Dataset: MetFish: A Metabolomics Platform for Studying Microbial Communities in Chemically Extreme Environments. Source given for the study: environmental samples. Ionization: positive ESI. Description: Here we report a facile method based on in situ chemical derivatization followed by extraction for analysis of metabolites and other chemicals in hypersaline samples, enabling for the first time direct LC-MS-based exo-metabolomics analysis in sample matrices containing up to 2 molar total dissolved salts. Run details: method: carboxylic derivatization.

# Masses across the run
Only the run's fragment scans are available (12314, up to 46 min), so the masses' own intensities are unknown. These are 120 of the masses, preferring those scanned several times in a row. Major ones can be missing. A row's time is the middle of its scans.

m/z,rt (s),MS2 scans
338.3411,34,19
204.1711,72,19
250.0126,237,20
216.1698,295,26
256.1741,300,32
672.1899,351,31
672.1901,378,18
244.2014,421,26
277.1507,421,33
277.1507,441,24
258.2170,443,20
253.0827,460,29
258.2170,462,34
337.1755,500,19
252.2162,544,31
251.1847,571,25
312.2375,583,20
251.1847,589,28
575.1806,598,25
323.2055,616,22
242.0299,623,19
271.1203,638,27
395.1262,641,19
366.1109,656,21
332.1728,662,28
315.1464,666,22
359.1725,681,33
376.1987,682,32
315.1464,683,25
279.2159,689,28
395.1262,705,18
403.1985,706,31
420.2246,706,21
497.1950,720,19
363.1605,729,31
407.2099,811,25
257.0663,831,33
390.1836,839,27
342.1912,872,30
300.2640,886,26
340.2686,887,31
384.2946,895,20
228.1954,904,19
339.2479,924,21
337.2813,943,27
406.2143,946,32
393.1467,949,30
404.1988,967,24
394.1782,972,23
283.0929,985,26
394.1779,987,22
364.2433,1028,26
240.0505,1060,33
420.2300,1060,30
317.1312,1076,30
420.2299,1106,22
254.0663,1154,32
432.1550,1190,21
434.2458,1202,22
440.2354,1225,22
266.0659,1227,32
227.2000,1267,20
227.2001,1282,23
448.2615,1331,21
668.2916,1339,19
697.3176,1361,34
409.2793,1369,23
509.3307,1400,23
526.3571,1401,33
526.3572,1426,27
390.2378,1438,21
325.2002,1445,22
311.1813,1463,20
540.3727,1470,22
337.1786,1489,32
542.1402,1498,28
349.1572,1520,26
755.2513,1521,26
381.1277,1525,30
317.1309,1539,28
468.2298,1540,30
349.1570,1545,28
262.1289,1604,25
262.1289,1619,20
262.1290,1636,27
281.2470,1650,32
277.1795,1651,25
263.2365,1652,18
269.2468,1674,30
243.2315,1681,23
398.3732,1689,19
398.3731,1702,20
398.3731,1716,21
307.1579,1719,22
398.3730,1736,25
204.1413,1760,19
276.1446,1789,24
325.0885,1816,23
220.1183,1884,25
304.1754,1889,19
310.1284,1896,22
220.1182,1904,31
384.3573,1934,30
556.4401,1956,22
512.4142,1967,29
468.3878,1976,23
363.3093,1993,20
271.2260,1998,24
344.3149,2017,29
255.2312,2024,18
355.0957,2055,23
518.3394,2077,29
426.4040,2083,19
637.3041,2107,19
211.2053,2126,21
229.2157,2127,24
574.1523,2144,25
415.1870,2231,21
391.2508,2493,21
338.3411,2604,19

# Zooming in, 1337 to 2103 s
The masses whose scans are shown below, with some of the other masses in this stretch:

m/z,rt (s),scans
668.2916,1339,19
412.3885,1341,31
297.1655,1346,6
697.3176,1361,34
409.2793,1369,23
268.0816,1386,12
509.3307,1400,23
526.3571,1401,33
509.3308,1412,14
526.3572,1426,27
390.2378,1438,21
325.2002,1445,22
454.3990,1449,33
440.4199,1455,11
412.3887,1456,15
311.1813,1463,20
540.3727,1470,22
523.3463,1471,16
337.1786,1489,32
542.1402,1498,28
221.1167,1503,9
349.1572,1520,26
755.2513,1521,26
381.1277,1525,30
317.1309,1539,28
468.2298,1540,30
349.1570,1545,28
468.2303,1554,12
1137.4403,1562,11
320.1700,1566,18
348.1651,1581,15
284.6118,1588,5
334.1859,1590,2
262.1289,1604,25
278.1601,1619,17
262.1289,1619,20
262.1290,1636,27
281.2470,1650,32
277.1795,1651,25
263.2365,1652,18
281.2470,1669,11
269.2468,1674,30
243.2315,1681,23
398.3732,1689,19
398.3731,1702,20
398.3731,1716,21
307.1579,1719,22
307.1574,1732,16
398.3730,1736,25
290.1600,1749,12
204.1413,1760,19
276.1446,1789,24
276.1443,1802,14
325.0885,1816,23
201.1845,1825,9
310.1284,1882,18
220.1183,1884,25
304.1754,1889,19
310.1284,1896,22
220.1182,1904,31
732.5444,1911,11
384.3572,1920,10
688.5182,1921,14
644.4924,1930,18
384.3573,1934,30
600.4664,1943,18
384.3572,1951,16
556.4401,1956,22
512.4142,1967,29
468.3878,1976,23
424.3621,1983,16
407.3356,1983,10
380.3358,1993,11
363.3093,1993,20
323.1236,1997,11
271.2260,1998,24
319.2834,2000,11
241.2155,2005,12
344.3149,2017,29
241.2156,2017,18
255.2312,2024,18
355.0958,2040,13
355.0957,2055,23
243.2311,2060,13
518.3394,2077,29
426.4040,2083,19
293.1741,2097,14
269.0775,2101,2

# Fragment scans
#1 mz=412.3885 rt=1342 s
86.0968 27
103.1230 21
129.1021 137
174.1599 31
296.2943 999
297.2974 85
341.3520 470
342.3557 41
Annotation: Ion formula probably C24H50N3O2+.
Fragment ions: m/z 129.1021 C6H13N2O+ | m/z 296.2943 C19H38NO+ | m/z 341.3520 C21H45N2O+ (C3H5NO lost)

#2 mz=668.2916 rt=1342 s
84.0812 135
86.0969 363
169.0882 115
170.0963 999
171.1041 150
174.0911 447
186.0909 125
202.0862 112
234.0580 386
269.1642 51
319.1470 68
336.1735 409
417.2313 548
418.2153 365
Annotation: Ion C34H46N5O5S2+, likely [M+H]+ of C34H45N5O5S2; structure open.
Fragment ions: m/z 84.0812 C5H10N+ | m/z 86.0969 C5H12N+ | m/z 169.0882 C12H11N+• | m/z 170.0963 C12H12N+ | m/z 171.1041 C12H13N+• | m/z 174.0911 C11H12NO+ | m/z 186.0909 C12H12NO+ | m/z 202.0862 C12H12NO2+ | m/z 234.0580 C12H12NO2S+ | m/z 336.1735 C17H26N3O2S+
Ranked candidates for C34H45N5O5S2 [M+H]+: 21% CN(C)c1cccc2c(S(=O)(=O)NCCCCCNC(=O)CCCCNS(=O)(=O)c3cccc4c(N(C)C)cccc34)cccc12 (in silico) | 79% other

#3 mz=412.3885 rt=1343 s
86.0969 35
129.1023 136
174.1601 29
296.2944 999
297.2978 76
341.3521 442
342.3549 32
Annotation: Ion formula probably C24H50N3O2+.
Fragment ions: m/z 129.1023 C6H13N2O+ | m/z 296.2944 C19H38NO+ | m/z 341.3521 C21H45N2O+ (C3H5NO lost)

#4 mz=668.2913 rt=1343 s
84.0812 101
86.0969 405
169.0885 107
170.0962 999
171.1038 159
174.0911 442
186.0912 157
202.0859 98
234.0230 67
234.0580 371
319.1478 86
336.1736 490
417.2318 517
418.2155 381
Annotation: Ion C34H46N5O5S2+, likely [M+H]+ of C34H45N5O5S2; structure open.
Fragment ions: m/z 84.0812 C5H10N+ | m/z 86.0969 C5H12N+ | m/z 169.0885 C12H11N+• | m/z 170.0962 C12H12N+ | m/z 171.1038 C12H13N+• | m/z 174.0911 C11H12NO+ | m/z 186.0912 C12H12NO+ | m/z 202.0859 C12H12NO2+ | m/z 234.0580 C12H12NO2S+ | m/z 336.1736 C17H26N3O2S+ | m/z 417.2318 C22H33N4O2S+
Ranked candidates for C34H45N5O5S2 [M+H]+: 21% CN(C)c1cccc2c(S(=O)(=O)NCCCCCNC(=O)CCCCNS(=O)(=O)c3cccc4c(N(C)C)cccc34)cccc12 (in silico) | 79% other

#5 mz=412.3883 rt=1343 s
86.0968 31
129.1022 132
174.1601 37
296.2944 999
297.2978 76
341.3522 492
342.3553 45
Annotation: Ion formula probably C24H50N3O2+.
Fragment ions: m/z 129.1022 C6H13N2O+ | m/z 296.2944 C19H38NO+ | m/z 341.3522 C21H45N2O+ (C3H5NO lost)

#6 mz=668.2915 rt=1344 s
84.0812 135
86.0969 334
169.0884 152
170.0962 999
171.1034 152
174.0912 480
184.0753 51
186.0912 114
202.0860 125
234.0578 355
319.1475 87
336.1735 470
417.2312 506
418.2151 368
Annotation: Ion C34H46N5O5S2+, likely [M+H]+ of C34H45N5O5S2; structure open.
Fragment ions: m/z 84.0812 C5H10N+ | m/z 86.0969 C5H12N+ | m/z 169.0884 C12H11N+• | m/z 170.0962 C12H12N+ | m/z 174.0912 C11H12NO+ | m/z 186.0912 C12H12NO+ | m/z 202.0860 C12H12NO2+ | m/z 336.1735 C17H26N3O2S+
Ranked candidates for C34H45N5O5S2 [M+H]+: 21% CN(C)c1cccc2c(S(=O)(=O)NCCCCCNC(=O)CCCCNS(=O)(=O)c3cccc4c(N(C)C)cccc34)cccc12 (in silico) | 79% other

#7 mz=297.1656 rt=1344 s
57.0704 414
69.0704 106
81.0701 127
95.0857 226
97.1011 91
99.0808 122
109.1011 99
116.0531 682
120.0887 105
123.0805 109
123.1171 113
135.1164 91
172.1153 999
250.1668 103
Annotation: By mass alone: 135.1164 C10H15+, 123.1171 C9H15+, 109.1011 C8H13+, 99.0808 C6H11O+, 97.1011 C7H13+, 95.0857 C7H11+, 81.0701 C6H9+, 69.0704 C5H9+, 57.0704 C4H9+.

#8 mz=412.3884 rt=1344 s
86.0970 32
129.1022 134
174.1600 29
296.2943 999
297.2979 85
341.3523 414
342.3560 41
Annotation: Ion formula probably C24H50N3O2+.
Fragment ions: m/z 129.1022 C6H13N2O+ | m/z 296.2943 C19H38NO+ | m/z 341.3523 C21H45N2O+ (C3H5NO lost)

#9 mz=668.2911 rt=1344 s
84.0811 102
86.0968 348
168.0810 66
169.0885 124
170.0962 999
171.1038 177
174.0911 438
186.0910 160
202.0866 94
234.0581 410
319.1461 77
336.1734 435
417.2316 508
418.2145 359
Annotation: Ion C34H46N5O5S2+, likely [M+H]+ of C34H45N5O5S2; structure open.
Fragment ions: m/z 84.0811 C5H10N+ | m/z 86.0968 C5H12N+ | m/z 169.0885 C12H11N+• | m/z 170.0962 C12H12N+ | m/z 171.1038 C12H13N+• | m/z 174.0911 C11H12NO+ | m/z 186.0910 C12H12NO+ | m/z 202.0866 C12H12NO2+ | m/z 234.0581 C12H12NO2S+ | m/z 319.1461 C20H19N2O2+ | m/z 417.2316 C22H33N4O2S+
Ranked candidates for C34H45N5O5S2 [M+H]+: 21% CN(C)c1cccc2c(S(=O)(=O)NCCCCCNC(=O)CCCCNS(=O)(=O)c3cccc4c(N(C)C)cccc34)cccc12 (in silico) | 79% other

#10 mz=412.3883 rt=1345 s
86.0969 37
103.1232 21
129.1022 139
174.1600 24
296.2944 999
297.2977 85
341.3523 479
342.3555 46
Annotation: Ion formula probably C24H50N3O2+.
Fragment ions: m/z 129.1022 C6H13N2O+ | m/z 296.2944 C19H38NO+ | m/z 341.3523 C21H45N2O+ (C3H5NO lost)

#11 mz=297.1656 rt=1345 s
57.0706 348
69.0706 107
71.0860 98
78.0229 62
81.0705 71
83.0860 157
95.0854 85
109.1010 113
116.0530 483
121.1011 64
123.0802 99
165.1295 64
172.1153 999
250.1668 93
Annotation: Ion formula probably C14H26NaO5+. The call may need more than this one scan.

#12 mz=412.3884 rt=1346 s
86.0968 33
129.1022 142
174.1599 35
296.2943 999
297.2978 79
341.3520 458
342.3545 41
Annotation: Ion formula probably C24H50N3O2+.
Fragment ions: m/z 129.1022 C6H13N2O+ | m/z 296.2943 C19H38NO+ | m/z 341.3520 C21H45N2O+ (C3H5NO lost)

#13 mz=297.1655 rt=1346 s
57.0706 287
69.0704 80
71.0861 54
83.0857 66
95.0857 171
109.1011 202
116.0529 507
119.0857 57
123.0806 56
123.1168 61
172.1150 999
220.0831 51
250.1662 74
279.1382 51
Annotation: By mass alone: 123.1168 C9H15+, 119.0857 C9H11+, 109.1011 C8H13+, 95.0857 C7H11+, 83.0857 C6H11+, 71.0861 C5H11+, 69.0704 C5H9+, 57.0706 C4H9+.

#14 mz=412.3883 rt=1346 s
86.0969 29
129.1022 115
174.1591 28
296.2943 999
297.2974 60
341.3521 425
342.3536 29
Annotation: Ion formula probably C24H50N3O2+.
Fragment ions: m/z 129.1022 C6H13N2O+ | m/z 296.2943 C19H38NO+ | m/z 341.3521 C21H45N2O+ (C3H5NO lost)

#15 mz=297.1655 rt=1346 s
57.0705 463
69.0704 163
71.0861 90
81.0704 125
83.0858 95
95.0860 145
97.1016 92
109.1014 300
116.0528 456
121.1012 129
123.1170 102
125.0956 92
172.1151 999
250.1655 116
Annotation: By mass alone: 123.1170 C9H15+, 121.1012 C9H13+, 109.1014 C8H13+, 97.1016 C7H13+, 95.0860 C7H11+, 83.0858 C6H11+, 81.0704 C6H9+, 71.0861 C5H11+, 69.0704 C5H9+, 57.0705 C4H9+.

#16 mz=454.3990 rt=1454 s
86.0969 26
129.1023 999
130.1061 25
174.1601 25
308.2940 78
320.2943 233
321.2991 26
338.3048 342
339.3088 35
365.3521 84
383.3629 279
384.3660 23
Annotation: Ranked ion formulas (unconfirmed): C26H52N3O3+, score 0.83. The first would be C26H51N3O3 as [M+H]+. Assuming C26H52N3O3+: assigned product ions: 383.3629 C23H47N2O2+, 365.3521 C23H45N2O+, 338.3048 C21H40NO2+, 320.2943 C21H38NO+, 129.1023 C6H13N2O+.

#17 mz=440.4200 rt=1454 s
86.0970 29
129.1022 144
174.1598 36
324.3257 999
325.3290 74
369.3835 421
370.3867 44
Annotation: Ranked ion formulas (unconfirmed): C26H54N3O2+, score 0.79. The first would be C26H53N3O2 as [M+H]+. Assuming C26H54N3O2+: assigned ions: 369.3835 C23H49N2O+, 324.3257 C21H42NO+, 129.1022 C6H13N2O+.

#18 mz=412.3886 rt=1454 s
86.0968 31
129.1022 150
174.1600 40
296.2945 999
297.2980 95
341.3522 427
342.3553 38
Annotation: Ion formula probably C24H50N3O2+.
Fragment ions: m/z 129.1022 C6H13N2O+ | m/z 174.1600 C8H20N3O+ | m/z 296.2945 C19H38NO+ | m/z 341.3522 C21H45N2O+ (C3H5NO lost)

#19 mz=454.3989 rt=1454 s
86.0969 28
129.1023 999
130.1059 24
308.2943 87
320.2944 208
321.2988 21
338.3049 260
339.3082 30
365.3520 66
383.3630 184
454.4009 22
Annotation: Ranked ion formulas (unconfirmed): C26H52N3O3+, score 0.82. The first would be C26H51N3O3 as [M+H]+. Assuming C26H52N3O3+: assigned product ions: 383.3630 C23H47N2O2+, 365.3520 C23H45N2O+, 338.3049 C21H40NO2+, 320.2944 C21H38NO+, 308.2943 C20H38NO+, 129.1023 C6H13N2O+.

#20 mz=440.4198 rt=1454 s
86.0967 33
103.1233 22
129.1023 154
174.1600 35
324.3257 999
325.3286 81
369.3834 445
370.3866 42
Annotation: Ranked ion formulas (unconfirmed): C26H54N3O2+, score 0.79. The first would be C26H53N3O2 as [M+H]+. Assuming C26H54N3O2+: assigned ions: 369.3834 C23H49N2O+, 324.3257 C21H42NO+, 129.1023 C6H13N2O+.

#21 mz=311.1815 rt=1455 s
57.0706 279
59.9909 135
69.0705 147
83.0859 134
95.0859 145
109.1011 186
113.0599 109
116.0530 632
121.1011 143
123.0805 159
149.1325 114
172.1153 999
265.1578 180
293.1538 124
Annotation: Ion formula probably C15H28NaO5+. Another ion of the same compound would help confirm this.

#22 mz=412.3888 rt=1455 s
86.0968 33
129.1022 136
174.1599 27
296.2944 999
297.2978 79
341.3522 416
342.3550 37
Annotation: Ion formula probably C24H50N3O2+.
Fragment ions: m/z 129.1022 C6H13N2O+ | m/z 296.2944 C19H38NO+ | m/z 341.3522 C21H45N2O+ (C3H5NO lost)

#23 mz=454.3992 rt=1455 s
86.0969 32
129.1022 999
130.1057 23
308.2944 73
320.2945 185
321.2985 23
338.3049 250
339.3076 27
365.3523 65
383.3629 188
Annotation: Ranked ion formulas (unconfirmed): C26H52N3O3+, score 0.82. The first would be C26H51N3O3 as [M+H]+. Assuming C26H52N3O3+: assigned ions: 383.3629 C23H47N2O2+, 365.3523 C23H45N2O+, 338.3049 C21H40NO2+, 320.2945 C21H38NO+, 308.2944 C20H38NO+, 129.1022 C6H13N2O+.

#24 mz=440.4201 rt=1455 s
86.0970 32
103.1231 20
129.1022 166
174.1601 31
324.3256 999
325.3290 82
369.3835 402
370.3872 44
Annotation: Ranked ion formulas (unconfirmed): C26H54N3O2+, score 0.79. The first would be C26H53N3O2 as [M+H]+. Assuming C26H54N3O2+: fragment formulas: 369.3835 C23H49N2O+, 324.3256 C21H42NO+, 129.1022 C6H13N2O+.

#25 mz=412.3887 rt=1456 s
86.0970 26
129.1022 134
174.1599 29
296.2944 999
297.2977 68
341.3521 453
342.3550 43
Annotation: Ion formula probably C24H50N3O2+.
Fragment ions: m/z 129.1022 C6H13N2O+ | m/z 296.2944 C19H38NO+ | m/z 341.3521 C21H45N2O+ (C3H5NO lost)

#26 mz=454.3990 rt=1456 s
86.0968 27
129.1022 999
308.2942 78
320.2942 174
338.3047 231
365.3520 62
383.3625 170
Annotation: Ranked ion formulas (unconfirmed): C26H52N3O3+, score 0.82. The first would be C26H51N3O3 as [M+H]+. Assuming C26H52N3O3+: assigned ions: 383.3625 C23H47N2O2+, 365.3520 C23H45N2O+, 338.3047 C21H40NO2+, 320.2942 C21H38NO+, 308.2942 C20H38NO+, 129.1022 C6H13N2O+.

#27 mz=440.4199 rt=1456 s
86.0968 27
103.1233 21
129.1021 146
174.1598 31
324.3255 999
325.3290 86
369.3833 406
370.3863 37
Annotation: Ranked ion formulas (unconfirmed): C26H54N3O2+, score 0.79. The first would be C26H53N3O2 as [M+H]+. Assuming C26H54N3O2+: assigned ions: 369.3833 C23H49N2O+, 324.3255 C21H42NO+, 129.1021 C6H13N2O+.

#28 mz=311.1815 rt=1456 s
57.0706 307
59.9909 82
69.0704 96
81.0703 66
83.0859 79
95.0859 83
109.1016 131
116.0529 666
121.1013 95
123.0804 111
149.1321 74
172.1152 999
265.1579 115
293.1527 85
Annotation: Ion formula probably C15H28NaO5+. Another ion of the same compound would help confirm this. Some main peaks are unassigned, so the spectrum may be mixed.

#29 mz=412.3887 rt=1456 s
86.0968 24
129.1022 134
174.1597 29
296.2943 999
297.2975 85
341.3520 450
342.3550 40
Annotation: Ion formula probably C24H50N3O2+.
Fragment ions: m/z 129.1022 C6H13N2O+ | m/z 296.2943 C19H38NO+ | m/z 341.3520 C21H45N2O+ (C3H5NO lost)

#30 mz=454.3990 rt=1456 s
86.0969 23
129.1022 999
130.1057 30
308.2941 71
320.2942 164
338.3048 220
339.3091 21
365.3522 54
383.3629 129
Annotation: Ranked ion formulas (unconfirmed): C26H52N3O3+, score 0.49.

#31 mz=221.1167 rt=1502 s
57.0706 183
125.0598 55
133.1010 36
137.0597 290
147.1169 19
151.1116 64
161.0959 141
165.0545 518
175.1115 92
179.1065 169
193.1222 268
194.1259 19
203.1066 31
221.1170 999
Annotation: The ion is C13H17O3+.
Fragment ions: m/z 57.0706 C4H9+ | m/z 125.0598 C7H9O2+ (C6H8O lost) | m/z 133.1010 C10H13+ (C3H4O3 lost) | m/z 137.0597 C8H9O2+ (C5H8O lost) | m/z 151.1116 C10H15O+ (C3H2O2 lost) | m/z 161.0959 C11H13O+ (C2H4O2 lost) | m/z 165.0545 C9H9O3+ (C4H8 lost) | m/z 175.1115 C12H15O+ (CH2O2 lost) | m/z 179.1065 C11H15O2+ (C2H2O lost) | m/z 193.1222 C12H17O2+ (CO lost) | m/z 203.1066 C13H15O2+ (H2O lost) | m/z 221.1170 C13H17O3+ (precursor)

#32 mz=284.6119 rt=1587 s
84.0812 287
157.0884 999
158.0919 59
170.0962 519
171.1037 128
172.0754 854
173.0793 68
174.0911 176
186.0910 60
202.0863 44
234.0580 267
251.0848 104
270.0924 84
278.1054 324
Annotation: By mass alone: 84.0812 C5H10N+. Possible markers: 84.0812 (lysine or pipecolate immonium).

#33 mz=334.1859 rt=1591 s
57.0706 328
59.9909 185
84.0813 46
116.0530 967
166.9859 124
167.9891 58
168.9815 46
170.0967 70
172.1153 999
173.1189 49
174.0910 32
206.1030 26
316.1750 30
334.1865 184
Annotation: Ion formula probably C16H32NO2S2+.
Fragment ions: m/z 57.0706 C4H9+ | m/z 59.9909 CH2NS+ | m/z 84.0813 C5H10N+ | m/z 116.0530 C5H10NS+ | m/z 172.1153 C9H18NS+ | m/z 334.1865 C16H32NO2S2+ (precursor)

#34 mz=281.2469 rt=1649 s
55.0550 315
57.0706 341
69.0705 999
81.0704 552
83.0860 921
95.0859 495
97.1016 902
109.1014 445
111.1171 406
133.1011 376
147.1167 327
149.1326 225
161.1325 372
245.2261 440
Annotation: The ion is C18H33O2+. Class: Fatty Acyls.
Fragment ions: m/z 55.0550 C4H7+ | m/z 57.0706 C4H9+ | m/z 69.0705 C5H9+ | m/z 81.0704 C6H9+ | m/z 83.0860 C6H11+ | m/z 95.0859 C7H11+ | m/z 97.1016 C7H13+ | m/z 109.1014 C8H13+ | m/z 111.1171 C8H15+ | m/z 133.1011 C10H13+ | m/z 147.1167 C11H15+ | m/z 149.1326 C11H17+ | m/z 245.2261 C18H29+ (2 H2O lost)

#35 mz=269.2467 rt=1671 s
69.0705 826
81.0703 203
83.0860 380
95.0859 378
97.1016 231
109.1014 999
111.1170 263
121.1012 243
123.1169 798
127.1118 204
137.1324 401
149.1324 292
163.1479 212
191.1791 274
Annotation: Ion C17H33O2+, likely [M+H]+ of C17H32O2; structure open.
Fragment ions: m/z 69.0705 C5H9+ | m/z 81.0703 C6H9+ | m/z 83.0860 C6H11+ | m/z 95.0859 C7H11+ | m/z 97.1016 C7H13+ | m/z 109.1014 C8H13+ | m/z 111.1170 C8H15+ | m/z 121.1012 C9H13+ | m/z 123.1169 C9H15+ | m/z 127.1118 C8H15O+ | m/z 137.1324 C10H17+ | m/z 191.1791 C14H23+
Ranked candidates for C17H32O2 [M+H]+: 16% CC(O)CC1C(C)(O)CCC2C(C)(C)CCCC21C | 84% other

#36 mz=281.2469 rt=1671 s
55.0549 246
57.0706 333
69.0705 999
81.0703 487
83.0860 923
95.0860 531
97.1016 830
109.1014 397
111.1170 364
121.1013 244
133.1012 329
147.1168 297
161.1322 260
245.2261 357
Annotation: The ion is C18H33O2+.
Fragment ions: m/z 55.0549 C4H7+ | m/z 57.0706 C4H9+ | m/z 69.0705 C5H9+ | m/z 81.0703 C6H9+ | m/z 83.0860 C6H11+ | m/z 95.0860 C7H11+ | m/z 97.1016 C7H13+ | m/z 109.1014 C8H13+ | m/z 111.1170 C8H15+ | m/z 121.1013 C9H13+ | m/z 133.1012 C10H13+ | m/z 147.1168 C11H15+ | m/z 245.2261 C18H29+ (2 H2O lost)

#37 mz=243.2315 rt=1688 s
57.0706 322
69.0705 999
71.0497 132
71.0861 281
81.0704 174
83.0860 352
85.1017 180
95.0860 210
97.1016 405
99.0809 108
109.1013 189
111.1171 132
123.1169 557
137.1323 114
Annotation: Ion C15H31O2+, likely [M+H]+ of C15H30O2; structure open.
Fragment ions: m/z 57.0706 C4H9+ | m/z 69.0705 C5H9+ | m/z 71.0497 C4H7O+ | m/z 71.0861 C5H11+ | m/z 81.0704 C6H9+ | m/z 83.0860 C6H11+ | m/z 85.1017 C6H13+ | m/z 95.0860 C7H11+ | m/z 97.1016 C7H13+ | m/z 99.0809 C6H11O+ | m/z 109.1013 C8H13+ | m/z 111.1171 C8H15+ | m/z 123.1169 C9H15+

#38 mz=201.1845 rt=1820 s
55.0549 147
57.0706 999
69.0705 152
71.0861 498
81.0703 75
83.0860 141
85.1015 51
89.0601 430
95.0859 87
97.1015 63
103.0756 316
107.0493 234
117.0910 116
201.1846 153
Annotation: Likely Dodecanoic acid, CCCCCCCCCCCC(=O)O or a close isomer (C12H24O2, [M+H]+).
Fragment ions: m/z 55.0549 C4H7+ | m/z 57.0706 C4H9+ | m/z 69.0705 C5H9+ | m/z 71.0861 C5H11+ | m/z 81.0703 C6H9+ | m/z 83.0860 C6H11+ | m/z 85.1015 C6H13+ | m/z 95.0859 C7H11+ | m/z 97.1015 C7H13+ | m/z 103.0756 C5H11O2+ (C7H14 lost) | m/z 117.0910 C6H13O2+ (C6H12 lost) | m/z 201.1846 C12H25O2+ (precursor)
Ranked candidates for C12H24O2 [M+H]+: 45% Dodecanoic acid, CCCCCCCCCCCC(=O)O | 55% other

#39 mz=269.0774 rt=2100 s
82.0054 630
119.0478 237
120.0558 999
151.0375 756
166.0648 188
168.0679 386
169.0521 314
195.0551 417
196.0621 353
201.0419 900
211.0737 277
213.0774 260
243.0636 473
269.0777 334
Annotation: Reads as calcium adduct ion (CaC8H18N2O4Na+).

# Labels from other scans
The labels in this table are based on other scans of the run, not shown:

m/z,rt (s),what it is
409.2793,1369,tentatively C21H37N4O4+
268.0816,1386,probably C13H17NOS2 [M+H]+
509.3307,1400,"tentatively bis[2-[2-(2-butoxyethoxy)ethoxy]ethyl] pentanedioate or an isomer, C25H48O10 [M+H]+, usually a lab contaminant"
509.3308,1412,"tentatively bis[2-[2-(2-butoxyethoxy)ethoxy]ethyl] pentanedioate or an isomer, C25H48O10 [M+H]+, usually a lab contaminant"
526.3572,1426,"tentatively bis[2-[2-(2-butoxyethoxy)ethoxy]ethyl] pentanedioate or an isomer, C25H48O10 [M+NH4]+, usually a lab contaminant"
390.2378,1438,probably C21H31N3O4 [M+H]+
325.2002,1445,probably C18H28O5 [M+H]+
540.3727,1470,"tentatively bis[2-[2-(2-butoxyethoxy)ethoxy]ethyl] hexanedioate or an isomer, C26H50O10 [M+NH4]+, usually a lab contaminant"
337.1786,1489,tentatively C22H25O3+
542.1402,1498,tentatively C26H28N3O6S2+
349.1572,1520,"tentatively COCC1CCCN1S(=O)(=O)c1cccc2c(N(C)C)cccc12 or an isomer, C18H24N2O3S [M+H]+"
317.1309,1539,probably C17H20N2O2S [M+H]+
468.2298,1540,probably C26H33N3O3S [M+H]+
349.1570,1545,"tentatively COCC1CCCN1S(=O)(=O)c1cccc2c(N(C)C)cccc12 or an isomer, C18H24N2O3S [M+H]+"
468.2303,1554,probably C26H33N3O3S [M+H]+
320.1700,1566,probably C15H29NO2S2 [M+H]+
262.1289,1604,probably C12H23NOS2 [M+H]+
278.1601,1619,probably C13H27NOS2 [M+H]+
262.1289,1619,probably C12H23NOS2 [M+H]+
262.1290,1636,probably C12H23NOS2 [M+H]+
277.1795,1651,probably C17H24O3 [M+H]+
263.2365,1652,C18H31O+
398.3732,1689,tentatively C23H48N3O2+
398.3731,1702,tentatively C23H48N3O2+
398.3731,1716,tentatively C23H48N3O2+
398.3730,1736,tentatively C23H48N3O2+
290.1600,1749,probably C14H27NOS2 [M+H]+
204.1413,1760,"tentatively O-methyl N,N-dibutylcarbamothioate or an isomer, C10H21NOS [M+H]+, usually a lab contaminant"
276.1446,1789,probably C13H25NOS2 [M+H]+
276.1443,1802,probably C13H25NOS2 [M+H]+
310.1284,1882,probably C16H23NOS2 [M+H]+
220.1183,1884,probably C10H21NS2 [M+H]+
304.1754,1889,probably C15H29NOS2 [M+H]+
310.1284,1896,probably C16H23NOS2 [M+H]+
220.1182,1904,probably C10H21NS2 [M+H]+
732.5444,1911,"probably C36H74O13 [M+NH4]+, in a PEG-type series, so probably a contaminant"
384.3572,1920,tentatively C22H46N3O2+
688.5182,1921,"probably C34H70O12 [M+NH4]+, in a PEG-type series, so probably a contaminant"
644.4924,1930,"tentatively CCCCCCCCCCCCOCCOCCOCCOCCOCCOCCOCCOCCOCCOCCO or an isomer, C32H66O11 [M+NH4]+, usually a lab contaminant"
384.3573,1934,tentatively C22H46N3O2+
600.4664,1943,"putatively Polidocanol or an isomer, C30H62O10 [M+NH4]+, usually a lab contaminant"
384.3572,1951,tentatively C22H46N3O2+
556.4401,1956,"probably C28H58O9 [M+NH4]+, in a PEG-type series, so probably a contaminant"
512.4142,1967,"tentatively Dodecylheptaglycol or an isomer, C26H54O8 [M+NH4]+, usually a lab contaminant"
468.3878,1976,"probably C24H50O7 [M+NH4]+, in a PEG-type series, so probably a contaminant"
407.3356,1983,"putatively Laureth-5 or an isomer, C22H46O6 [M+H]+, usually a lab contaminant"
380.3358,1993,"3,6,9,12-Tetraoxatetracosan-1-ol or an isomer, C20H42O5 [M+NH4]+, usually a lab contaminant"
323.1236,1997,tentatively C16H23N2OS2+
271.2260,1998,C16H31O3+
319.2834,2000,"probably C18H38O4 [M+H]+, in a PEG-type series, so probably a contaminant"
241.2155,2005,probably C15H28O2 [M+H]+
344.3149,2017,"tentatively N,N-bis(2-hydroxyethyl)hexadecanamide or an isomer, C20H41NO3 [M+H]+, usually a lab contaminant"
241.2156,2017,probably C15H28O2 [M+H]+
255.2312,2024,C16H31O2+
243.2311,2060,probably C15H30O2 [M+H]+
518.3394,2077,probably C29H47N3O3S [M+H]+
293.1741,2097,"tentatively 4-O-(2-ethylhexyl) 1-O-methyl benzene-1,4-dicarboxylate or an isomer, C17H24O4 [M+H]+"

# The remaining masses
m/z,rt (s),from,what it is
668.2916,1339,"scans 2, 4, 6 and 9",probably C34H45N5O5S2 [M+H]+
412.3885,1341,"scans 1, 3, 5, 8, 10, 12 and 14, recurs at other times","tentatively C24H50N3O2+ (perhaps background, or a peak's tail)"
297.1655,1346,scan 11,tentatively C14H26NaO5+
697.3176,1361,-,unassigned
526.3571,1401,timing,"probably [M+NH4]+ of the molecule that gives 509.3307 (C25H48O10), usually a lab contaminant"
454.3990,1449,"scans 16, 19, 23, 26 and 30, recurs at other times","unassigned (perhaps background, or a peak's tail)"
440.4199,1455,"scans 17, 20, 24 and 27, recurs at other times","unassigned (perhaps background, or a peak's tail)"
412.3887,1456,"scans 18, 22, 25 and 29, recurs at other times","tentatively C24H50N3O2+ (perhaps background, or a peak's tail)"
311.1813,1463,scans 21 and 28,tentatively C15H28NaO5+
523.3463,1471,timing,"probably [M+H]+ of the molecule that gives 540.3727 (C26H50O10), usually a lab contaminant"
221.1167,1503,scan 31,C13H17O3+
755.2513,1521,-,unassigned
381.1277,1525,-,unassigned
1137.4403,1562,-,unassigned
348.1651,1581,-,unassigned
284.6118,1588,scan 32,unassigned
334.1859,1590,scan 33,tentatively C16H32NO2S2+
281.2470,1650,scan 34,C18H33O2+
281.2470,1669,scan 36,C18H33O2+
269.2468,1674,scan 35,probably C17H32O2 [M+H]+
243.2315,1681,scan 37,probably C15H30O2 [M+H]+
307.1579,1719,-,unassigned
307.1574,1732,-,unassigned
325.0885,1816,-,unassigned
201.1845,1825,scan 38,"likely Dodecanoic acid or an isomer, C12H24O2 [M+H]+"
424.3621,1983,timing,"probably [M+NH4]+ of the molecule that gives 407.3356 (putatively Laureth-5 or an isomer), usually a lab contaminant"
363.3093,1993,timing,"probably [M+H]+ of the molecule that gives 380.3358 (3,6,9,12-Tetraoxatetracosan-1-ol or an isomer), usually a lab contaminant"
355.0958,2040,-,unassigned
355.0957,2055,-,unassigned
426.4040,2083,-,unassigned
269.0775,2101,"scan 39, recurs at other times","probably a calcium adduct ion (perhaps background, or a peak's tail)"

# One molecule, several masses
- At 1400 s, 2 masses probably come from one molecule, tentatively bis[2-[2-(2-butoxyethoxy)ethoxy]ethyl] pentanedioate or an isomer (C25H48O10), usually a lab contaminant: 509.3307 [M+H]+ and 526.3571 [M+NH4]+.
- At 1470 s, 2 masses probably come from one molecule, tentatively bis[2-[2-(2-butoxyethoxy)ethoxy]ethyl] hexanedioate or an isomer (C26H50O10), usually a lab contaminant: 540.3727 [M+NH4]+ and 523.3463 [M+H]+.
- At 1983 s, 2 masses probably come from one molecule, putatively Laureth-5 or an isomer (C22H46O6), usually a lab contaminant: 407.3356 [M+H]+ and 424.3621 [M+NH4]+.
- At 1993 s, 2 masses probably come from one molecule, 3,6,9,12-Tetraoxatetracosan-1-ol or an isomer (C20H42O5), usually a lab contaminant: 380.3358 [M+NH4]+ and 363.3093 [M+H]+.